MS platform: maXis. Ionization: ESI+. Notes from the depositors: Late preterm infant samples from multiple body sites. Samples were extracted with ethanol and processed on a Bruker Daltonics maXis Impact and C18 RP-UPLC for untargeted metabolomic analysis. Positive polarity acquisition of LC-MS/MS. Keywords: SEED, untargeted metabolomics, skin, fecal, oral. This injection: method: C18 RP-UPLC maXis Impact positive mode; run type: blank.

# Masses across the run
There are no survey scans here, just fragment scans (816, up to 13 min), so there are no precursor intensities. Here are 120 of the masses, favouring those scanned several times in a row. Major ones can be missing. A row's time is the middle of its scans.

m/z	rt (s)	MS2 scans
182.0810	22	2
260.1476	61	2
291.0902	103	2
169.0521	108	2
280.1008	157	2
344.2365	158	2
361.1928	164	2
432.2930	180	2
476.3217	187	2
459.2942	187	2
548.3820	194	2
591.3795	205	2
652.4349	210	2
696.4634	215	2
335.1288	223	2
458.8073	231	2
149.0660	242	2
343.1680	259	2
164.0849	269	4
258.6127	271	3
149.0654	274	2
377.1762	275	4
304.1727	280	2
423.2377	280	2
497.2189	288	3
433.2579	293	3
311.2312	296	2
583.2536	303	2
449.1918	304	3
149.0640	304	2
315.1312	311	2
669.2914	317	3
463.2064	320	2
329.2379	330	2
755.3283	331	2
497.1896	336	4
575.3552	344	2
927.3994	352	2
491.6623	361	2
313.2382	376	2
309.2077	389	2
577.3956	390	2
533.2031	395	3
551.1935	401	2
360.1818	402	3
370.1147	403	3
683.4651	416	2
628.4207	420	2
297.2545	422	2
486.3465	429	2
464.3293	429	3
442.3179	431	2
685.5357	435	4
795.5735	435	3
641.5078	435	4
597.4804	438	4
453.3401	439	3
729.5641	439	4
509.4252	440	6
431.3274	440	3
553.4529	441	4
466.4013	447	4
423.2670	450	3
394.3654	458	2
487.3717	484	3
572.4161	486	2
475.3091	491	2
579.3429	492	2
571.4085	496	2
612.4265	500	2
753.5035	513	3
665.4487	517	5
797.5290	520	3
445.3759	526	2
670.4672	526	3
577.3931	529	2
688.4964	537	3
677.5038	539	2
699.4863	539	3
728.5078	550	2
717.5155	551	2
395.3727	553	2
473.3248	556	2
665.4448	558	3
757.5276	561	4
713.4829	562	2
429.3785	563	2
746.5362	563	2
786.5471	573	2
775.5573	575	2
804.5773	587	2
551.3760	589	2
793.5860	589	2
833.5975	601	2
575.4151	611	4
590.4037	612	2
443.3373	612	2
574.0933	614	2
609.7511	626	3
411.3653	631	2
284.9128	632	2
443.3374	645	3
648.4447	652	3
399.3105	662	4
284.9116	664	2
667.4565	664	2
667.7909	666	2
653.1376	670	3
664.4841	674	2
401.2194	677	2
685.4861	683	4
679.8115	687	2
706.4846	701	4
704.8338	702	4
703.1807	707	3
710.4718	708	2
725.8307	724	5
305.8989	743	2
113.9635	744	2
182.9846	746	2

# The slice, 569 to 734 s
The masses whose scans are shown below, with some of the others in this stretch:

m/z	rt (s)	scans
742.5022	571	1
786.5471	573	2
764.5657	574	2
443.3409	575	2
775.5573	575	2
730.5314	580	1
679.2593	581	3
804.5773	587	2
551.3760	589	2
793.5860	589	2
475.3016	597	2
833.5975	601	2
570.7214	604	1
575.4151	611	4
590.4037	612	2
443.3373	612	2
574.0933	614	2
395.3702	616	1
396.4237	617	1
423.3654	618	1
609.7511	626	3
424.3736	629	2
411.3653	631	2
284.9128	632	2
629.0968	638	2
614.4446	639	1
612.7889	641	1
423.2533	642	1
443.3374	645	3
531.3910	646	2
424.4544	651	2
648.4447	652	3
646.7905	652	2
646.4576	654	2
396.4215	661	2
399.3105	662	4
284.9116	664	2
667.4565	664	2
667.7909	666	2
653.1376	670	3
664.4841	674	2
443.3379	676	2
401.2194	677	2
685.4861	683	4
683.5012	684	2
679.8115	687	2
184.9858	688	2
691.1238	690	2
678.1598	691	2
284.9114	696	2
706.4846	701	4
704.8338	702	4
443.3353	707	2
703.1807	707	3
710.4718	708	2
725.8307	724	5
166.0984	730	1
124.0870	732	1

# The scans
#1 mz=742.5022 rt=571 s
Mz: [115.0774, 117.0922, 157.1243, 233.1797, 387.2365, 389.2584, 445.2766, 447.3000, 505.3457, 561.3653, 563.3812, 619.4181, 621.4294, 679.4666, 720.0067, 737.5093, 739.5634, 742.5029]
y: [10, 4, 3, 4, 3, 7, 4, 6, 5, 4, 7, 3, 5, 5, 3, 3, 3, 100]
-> Low-mass fragments fit 157.1243 C9H17O2+, 115.0774 C6H11O2+. Candidate ion formulas, none certain: C40H73NO9P+ 0.30. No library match.

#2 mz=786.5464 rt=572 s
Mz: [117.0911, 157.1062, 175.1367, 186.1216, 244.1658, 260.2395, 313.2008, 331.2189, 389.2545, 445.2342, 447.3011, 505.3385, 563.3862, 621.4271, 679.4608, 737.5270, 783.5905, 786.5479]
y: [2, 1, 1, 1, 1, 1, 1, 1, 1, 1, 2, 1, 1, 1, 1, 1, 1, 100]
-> A weak lead: PC O-36:6, C44H78NO7P, [M+Na]+. Another ion of the same compound would help confirm this. (p = 0.60).
Peak assignments:
- 117.0911 C6H13O2+
- 244.1658 C14H23NNaO+
- 260.2395 C18H30N+
- 786.5479 precursor

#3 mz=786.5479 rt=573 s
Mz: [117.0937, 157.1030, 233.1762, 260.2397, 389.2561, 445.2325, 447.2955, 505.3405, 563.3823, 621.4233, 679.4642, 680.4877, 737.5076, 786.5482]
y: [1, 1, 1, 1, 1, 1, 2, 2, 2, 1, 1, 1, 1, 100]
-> A weak lead: PC O-36:6, C44H78NO7P, [M+Na]+. Another ion of the same compound would help confirm this. (p = 0.65).
Peak assignments:
- 157.1030 C12H13+
- 233.1762 C12H25O4+
- 260.2397 C18H30N+
- 786.5482 precursor

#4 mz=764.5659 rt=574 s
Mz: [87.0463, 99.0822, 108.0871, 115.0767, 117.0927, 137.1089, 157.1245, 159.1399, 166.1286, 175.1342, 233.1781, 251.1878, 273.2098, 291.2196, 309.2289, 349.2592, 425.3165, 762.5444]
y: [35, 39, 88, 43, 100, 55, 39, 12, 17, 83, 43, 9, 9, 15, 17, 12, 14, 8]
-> Comes out with scan 2, and the two masses fit one molecule, C44H78NO7P, as [M+Na]+ there and [M+H]+ here. A weak lead: PC O-36:6, C44H78NO7P, [M+H]+. A better scan would help confirm this. (p = 0.56).
Peak assignments:
- 99.0822 C6H11O+
- 115.0767 C6H11O2+
- 117.0927 C6H13O2+
- 159.1399 C9H19O2+
- 175.1342 C9H19O3+
- 425.3165 C25H46O3P+

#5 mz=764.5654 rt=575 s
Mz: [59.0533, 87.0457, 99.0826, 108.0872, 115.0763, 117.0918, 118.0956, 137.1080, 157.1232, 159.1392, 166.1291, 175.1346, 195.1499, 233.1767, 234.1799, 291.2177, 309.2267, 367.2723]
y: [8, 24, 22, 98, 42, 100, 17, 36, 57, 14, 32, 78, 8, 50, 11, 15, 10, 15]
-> Elutes with scan 2, and the two masses fit one molecule, C44H78NO7P, as [M+Na]+ there and [M+H]+ here. A weak lead: PC O-36:6, C44H78NO7P, [M+H]+. A better scan would help confirm this. (p = 0.58).
Peak assignments:
- 87.0457 C4H7O2+
- 115.0763 C6H11O2+
- 117.0918 C6H13O2+
- 157.1232 C9H17O2+
- 159.1392 C9H19O2+
- 175.1346 C9H19O3+
- 233.1767 C12H25O4+

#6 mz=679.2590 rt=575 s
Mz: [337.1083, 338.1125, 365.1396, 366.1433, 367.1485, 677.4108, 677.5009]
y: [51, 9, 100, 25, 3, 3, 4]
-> Candidate ion formulas, none certain: C33H43O15+ 0.48. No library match.

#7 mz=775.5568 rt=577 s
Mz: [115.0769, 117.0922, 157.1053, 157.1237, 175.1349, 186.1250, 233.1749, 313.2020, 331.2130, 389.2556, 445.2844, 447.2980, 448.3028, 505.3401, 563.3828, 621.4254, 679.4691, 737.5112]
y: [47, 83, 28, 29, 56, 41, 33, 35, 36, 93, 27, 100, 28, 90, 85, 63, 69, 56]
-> Formula: undetermined. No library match.

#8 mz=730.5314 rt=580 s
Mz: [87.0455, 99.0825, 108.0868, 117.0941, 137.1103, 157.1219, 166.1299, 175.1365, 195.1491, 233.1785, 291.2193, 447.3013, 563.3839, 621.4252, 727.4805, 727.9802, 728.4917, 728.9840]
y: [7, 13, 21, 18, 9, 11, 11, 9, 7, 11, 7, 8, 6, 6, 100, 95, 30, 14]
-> Low-mass fragments fit 99.0825 C6H11O+, 87.0455 C4H7O2+. Formula: undetermined. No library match.

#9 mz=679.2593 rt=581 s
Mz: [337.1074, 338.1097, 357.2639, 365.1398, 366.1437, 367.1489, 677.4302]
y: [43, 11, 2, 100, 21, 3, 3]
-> Candidate ion formulas, none certain: C33H43O15+ 0.40. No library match.

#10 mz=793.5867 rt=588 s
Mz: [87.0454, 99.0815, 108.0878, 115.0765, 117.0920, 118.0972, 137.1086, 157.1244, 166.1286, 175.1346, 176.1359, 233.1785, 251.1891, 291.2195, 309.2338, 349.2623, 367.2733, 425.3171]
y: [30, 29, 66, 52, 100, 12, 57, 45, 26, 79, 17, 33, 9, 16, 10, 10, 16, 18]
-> Low-mass fragments fit 157.1244 C9H17O2+, 137.1086 C8H13N2+, 87.0454 C4H7O2+. Formula: undetermined. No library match.

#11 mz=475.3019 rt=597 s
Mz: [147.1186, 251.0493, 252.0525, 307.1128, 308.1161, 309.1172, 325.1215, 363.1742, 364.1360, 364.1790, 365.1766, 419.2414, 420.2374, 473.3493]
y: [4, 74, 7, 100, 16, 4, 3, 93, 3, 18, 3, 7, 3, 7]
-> Likely formula C28H43O4P ([M+H]+, ion C28H44O4P+). (p = 0.90). Likely class: Organic phosphoric acids and derivatives.
Peak assignments:
- 147.1186 C11H15+
- 307.1128 C16H20O4P+
- 363.1742 C20H28O4P+

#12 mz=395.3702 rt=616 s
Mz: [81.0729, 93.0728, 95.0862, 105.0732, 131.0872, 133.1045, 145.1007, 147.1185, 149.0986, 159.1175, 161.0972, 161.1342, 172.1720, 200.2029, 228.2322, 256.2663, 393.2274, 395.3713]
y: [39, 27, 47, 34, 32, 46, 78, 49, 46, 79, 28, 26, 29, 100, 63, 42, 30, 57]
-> Tentative composition C29H47+. Much of the strong signal is not assigned to this ion.

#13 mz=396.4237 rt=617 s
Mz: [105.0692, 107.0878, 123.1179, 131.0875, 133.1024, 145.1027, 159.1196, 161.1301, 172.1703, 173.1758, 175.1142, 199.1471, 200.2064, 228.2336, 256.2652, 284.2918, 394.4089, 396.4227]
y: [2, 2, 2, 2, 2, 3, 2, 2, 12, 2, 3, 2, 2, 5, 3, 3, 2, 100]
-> Tentative composition C26H54NO+. A better scan would help confirm this.

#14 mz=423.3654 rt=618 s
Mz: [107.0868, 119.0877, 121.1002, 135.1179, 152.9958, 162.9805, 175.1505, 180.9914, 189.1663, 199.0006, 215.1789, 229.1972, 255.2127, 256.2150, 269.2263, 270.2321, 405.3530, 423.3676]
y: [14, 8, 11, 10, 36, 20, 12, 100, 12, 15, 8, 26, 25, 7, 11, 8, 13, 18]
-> Mass differences fit H2O to 405.3530. Low-mass fragments fit 135.1179 C10H15+, 107.0868 C8H11+. Formula: undetermined. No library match.

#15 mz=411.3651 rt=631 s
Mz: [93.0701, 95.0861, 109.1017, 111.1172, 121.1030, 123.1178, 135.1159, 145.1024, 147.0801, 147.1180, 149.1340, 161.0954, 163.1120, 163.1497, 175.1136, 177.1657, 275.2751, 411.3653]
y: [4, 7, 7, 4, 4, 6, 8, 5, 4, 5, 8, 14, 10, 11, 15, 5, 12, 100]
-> The ion is C29H47O+. (p = 1.00). Likely class: Steroids and steroid derivatives.
Peak assignments:
- 93.0701 C7H9+
- 95.0861 C7H11+
- 109.1017 C8H13+
- 111.1172 C8H15+
- 121.1030 C9H13+
- 123.1178 C9H15+
- 135.1159 C10H15+
- 145.1024 C11H13+
- 147.0801 C10H11O+
- 147.1180 C11H15+
- 149.1340 C11H17+
- 161.0954 C11H13O+
- 163.1120 C11H15O+
- 163.1497 C12H19+
- 175.1136 C12H15O+
- 177.1657 C13H21+
- 275.2751 C20H35+
- 411.3653 precursor
Structure candidates for C29H46O [M+H]+, most likely first:
- 36% Stigmasta-4,6-dien-3-one, CCC(CCC(C)C1CCC2C3C=CC4=CC(=O)CCC4(C)C3CCC12C)C(C)C
- 6% Stigmasta-3,5-dien-7-one, CCC(CCC(C)C1CCC2C3C(=O)C=C4C=CCCC4(C)C3CCC12C)C(C)C
- 58% something else

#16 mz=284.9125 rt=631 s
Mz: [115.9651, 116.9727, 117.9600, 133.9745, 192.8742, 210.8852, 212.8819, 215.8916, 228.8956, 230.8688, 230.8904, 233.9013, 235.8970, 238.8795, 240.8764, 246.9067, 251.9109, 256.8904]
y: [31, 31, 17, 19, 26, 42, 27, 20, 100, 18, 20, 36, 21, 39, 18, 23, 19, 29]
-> Reads as inorganic or metal-containing ion. (p = 0.80)

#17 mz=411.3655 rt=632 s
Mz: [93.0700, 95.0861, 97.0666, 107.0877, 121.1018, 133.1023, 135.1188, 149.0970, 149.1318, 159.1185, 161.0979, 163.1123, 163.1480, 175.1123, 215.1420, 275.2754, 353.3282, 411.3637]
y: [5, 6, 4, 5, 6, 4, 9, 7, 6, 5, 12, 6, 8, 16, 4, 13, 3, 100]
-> The ion is C29H47O+. (p = 1.00). Likely class: Steroids and steroid derivatives.
Peak assignments:
- 93.0700 C7H9+
- 95.0861 C7H11+
- 97.0666 C6H9O+
- 121.1018 C9H13+
- 133.1023 C10H13+
- 135.1188 C10H15+
- 149.0970 C10H13O+
- 149.1318 C11H17+
- 159.1185 C12H15+
- 161.0979 C11H13O+
- 163.1123 C11H15O+
- 163.1480 C12H19+
- 175.1123 C12H15O+
- 215.1420 C15H19O+
- 275.2754 C20H35+
- 411.3637 precursor
Structure candidates for C29H46O [M+H]+, most likely first:
- 36% Stigmasta-4,6-dien-3-one, CCC(CCC(C)C1CCC2C3C=CC4=CC(=O)CCC4(C)C3CCC12C)C(C)C
- 6% Stigmasta-3,5-dien-7-one, CCC(CCC(C)C1CCC2C3C(=O)C=C4C=CCCC4(C)C3CCC12C)C(C)C
- 58% something else

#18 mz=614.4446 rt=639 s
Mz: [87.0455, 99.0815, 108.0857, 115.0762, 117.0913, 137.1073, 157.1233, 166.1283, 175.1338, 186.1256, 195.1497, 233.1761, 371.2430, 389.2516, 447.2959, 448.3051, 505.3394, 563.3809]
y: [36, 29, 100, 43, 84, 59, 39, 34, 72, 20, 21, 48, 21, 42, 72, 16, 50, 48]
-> Low-mass fragments fit 87.0455 C4H7O2+. Formula: undetermined. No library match.

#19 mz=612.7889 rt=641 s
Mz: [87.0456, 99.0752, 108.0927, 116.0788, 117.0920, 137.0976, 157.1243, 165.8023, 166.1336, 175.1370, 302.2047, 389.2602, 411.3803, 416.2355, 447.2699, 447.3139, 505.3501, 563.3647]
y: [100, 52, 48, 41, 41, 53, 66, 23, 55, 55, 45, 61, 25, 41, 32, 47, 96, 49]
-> Low-mass fragments fit 157.1243 C9H17O2+, 87.0456 C4H7O2+. Formula: undetermined. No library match.

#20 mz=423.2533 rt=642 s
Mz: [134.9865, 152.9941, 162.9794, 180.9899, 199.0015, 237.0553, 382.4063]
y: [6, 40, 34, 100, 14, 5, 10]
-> Tentatively dibutyl 2-dibutoxyphosphorylbutanedioate, CCCCOC(=O)CC(C(=O)OCCCC)P(=O)(OCCCC)OCCCC (C20H39O7P, [M+H]+). A better scan would help confirm this. (p = 0.55).
Peak assignments:
- 152.9941 C3H6O5P+
- 162.9794 C4H4O5P+
- 180.9899 C4H6O6P+
- 237.0553 C8H14O6P+
Structure candidates for C20H39O7P [M+H]+, most likely first:
- 55% dibutyl 2-dibutoxyphosphorylbutanedioate, CCCCOC(=O)CC(C(=O)OCCCC)P(=O)(OCCCC)OCCCC
- 45% something else

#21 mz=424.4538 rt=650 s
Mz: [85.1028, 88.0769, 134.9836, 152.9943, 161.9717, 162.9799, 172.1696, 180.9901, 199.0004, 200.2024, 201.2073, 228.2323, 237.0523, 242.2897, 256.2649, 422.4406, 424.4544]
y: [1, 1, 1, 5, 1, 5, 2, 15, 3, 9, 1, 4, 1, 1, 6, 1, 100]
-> The ion is C28H58NO+. A better scan would help confirm this.

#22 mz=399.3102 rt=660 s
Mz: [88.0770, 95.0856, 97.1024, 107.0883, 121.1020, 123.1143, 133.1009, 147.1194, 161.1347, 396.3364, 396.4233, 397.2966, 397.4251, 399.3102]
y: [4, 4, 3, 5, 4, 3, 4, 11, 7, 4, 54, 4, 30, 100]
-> Low-mass fragments fit 121.1020 C9H13+, 97.1024 C7H13+, 88.0770 C4H10NO+. Formula: undetermined. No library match.

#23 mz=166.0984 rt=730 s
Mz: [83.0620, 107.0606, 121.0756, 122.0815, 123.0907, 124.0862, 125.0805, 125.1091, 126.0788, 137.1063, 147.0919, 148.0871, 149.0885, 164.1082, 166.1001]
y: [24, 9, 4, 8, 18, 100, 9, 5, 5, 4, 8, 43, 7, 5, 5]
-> Likely formula C8H11N3O ([M+H]+, ion C8H12N3O+). (p = 0.94).
Peak assignments:
- 83.0620 C4H7N2+
- 107.0606 C6H7N2+
- 123.0907 C7H11N2+
- 124.0862 C6H10N3+
- 148.0871 C8H10N3+

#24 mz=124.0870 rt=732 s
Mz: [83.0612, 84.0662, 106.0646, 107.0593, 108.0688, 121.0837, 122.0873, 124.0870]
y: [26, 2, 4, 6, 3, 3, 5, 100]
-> The ion is C6H10N3+. (p = 1.00). Likely class: Diazines.
Peak assignments:
- 83.0612 C4H7N2+
- 107.0593 C6H7N2+
- 124.0870 precursor

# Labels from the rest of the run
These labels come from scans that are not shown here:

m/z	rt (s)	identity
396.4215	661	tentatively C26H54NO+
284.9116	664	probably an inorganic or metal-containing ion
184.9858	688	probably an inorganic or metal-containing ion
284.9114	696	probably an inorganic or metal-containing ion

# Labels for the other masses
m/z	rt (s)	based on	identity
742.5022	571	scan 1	unknown
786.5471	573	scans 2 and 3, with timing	probably [M+Na]+ of the molecule that gives 764.5657 (tentatively PC O-36:6)
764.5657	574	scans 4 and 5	tentatively PC O-36:6, C44H78NO7P [M+H]+
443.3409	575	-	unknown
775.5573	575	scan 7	unknown
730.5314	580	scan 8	unknown
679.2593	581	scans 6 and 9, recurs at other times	unknown (perhaps background, or a peak's tail)
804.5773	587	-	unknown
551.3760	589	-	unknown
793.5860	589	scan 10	unknown
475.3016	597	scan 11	probably C28H43O4P [M+H]+
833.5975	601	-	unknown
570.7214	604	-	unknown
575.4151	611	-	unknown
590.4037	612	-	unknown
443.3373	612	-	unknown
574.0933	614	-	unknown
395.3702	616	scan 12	tentatively C29H47+ (the spectrum may be mixed)
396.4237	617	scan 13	tentatively C26H54NO+
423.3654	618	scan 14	unknown
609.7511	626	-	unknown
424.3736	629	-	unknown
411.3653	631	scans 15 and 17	C29H47O+
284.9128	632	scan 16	probably an inorganic or metal-containing ion
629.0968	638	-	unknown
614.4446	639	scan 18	unknown
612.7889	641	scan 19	unknown
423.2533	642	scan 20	tentatively dibutyl 2-dibutoxyphosphorylbutanedioate, C20H39O7P [M+H]+, usually a lab contaminant
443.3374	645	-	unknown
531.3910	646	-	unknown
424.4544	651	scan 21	probably C28H58NO+
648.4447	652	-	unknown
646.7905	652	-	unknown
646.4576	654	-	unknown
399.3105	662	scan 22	unknown
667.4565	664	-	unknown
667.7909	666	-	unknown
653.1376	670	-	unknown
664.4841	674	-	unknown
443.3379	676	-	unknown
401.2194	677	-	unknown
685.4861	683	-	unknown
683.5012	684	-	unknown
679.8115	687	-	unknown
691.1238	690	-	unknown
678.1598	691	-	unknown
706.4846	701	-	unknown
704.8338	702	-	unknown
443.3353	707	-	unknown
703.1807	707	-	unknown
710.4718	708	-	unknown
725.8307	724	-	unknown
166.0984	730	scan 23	probably C8H11N3O [M+H]+
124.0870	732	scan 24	C6H10N3+

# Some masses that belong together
- At 574 s, 2 masses probably come from one molecule, tentatively PC O-36:6 (C44H78NO7P): 764.5657 [M+H]+ and 786.5471 [M+Na]+.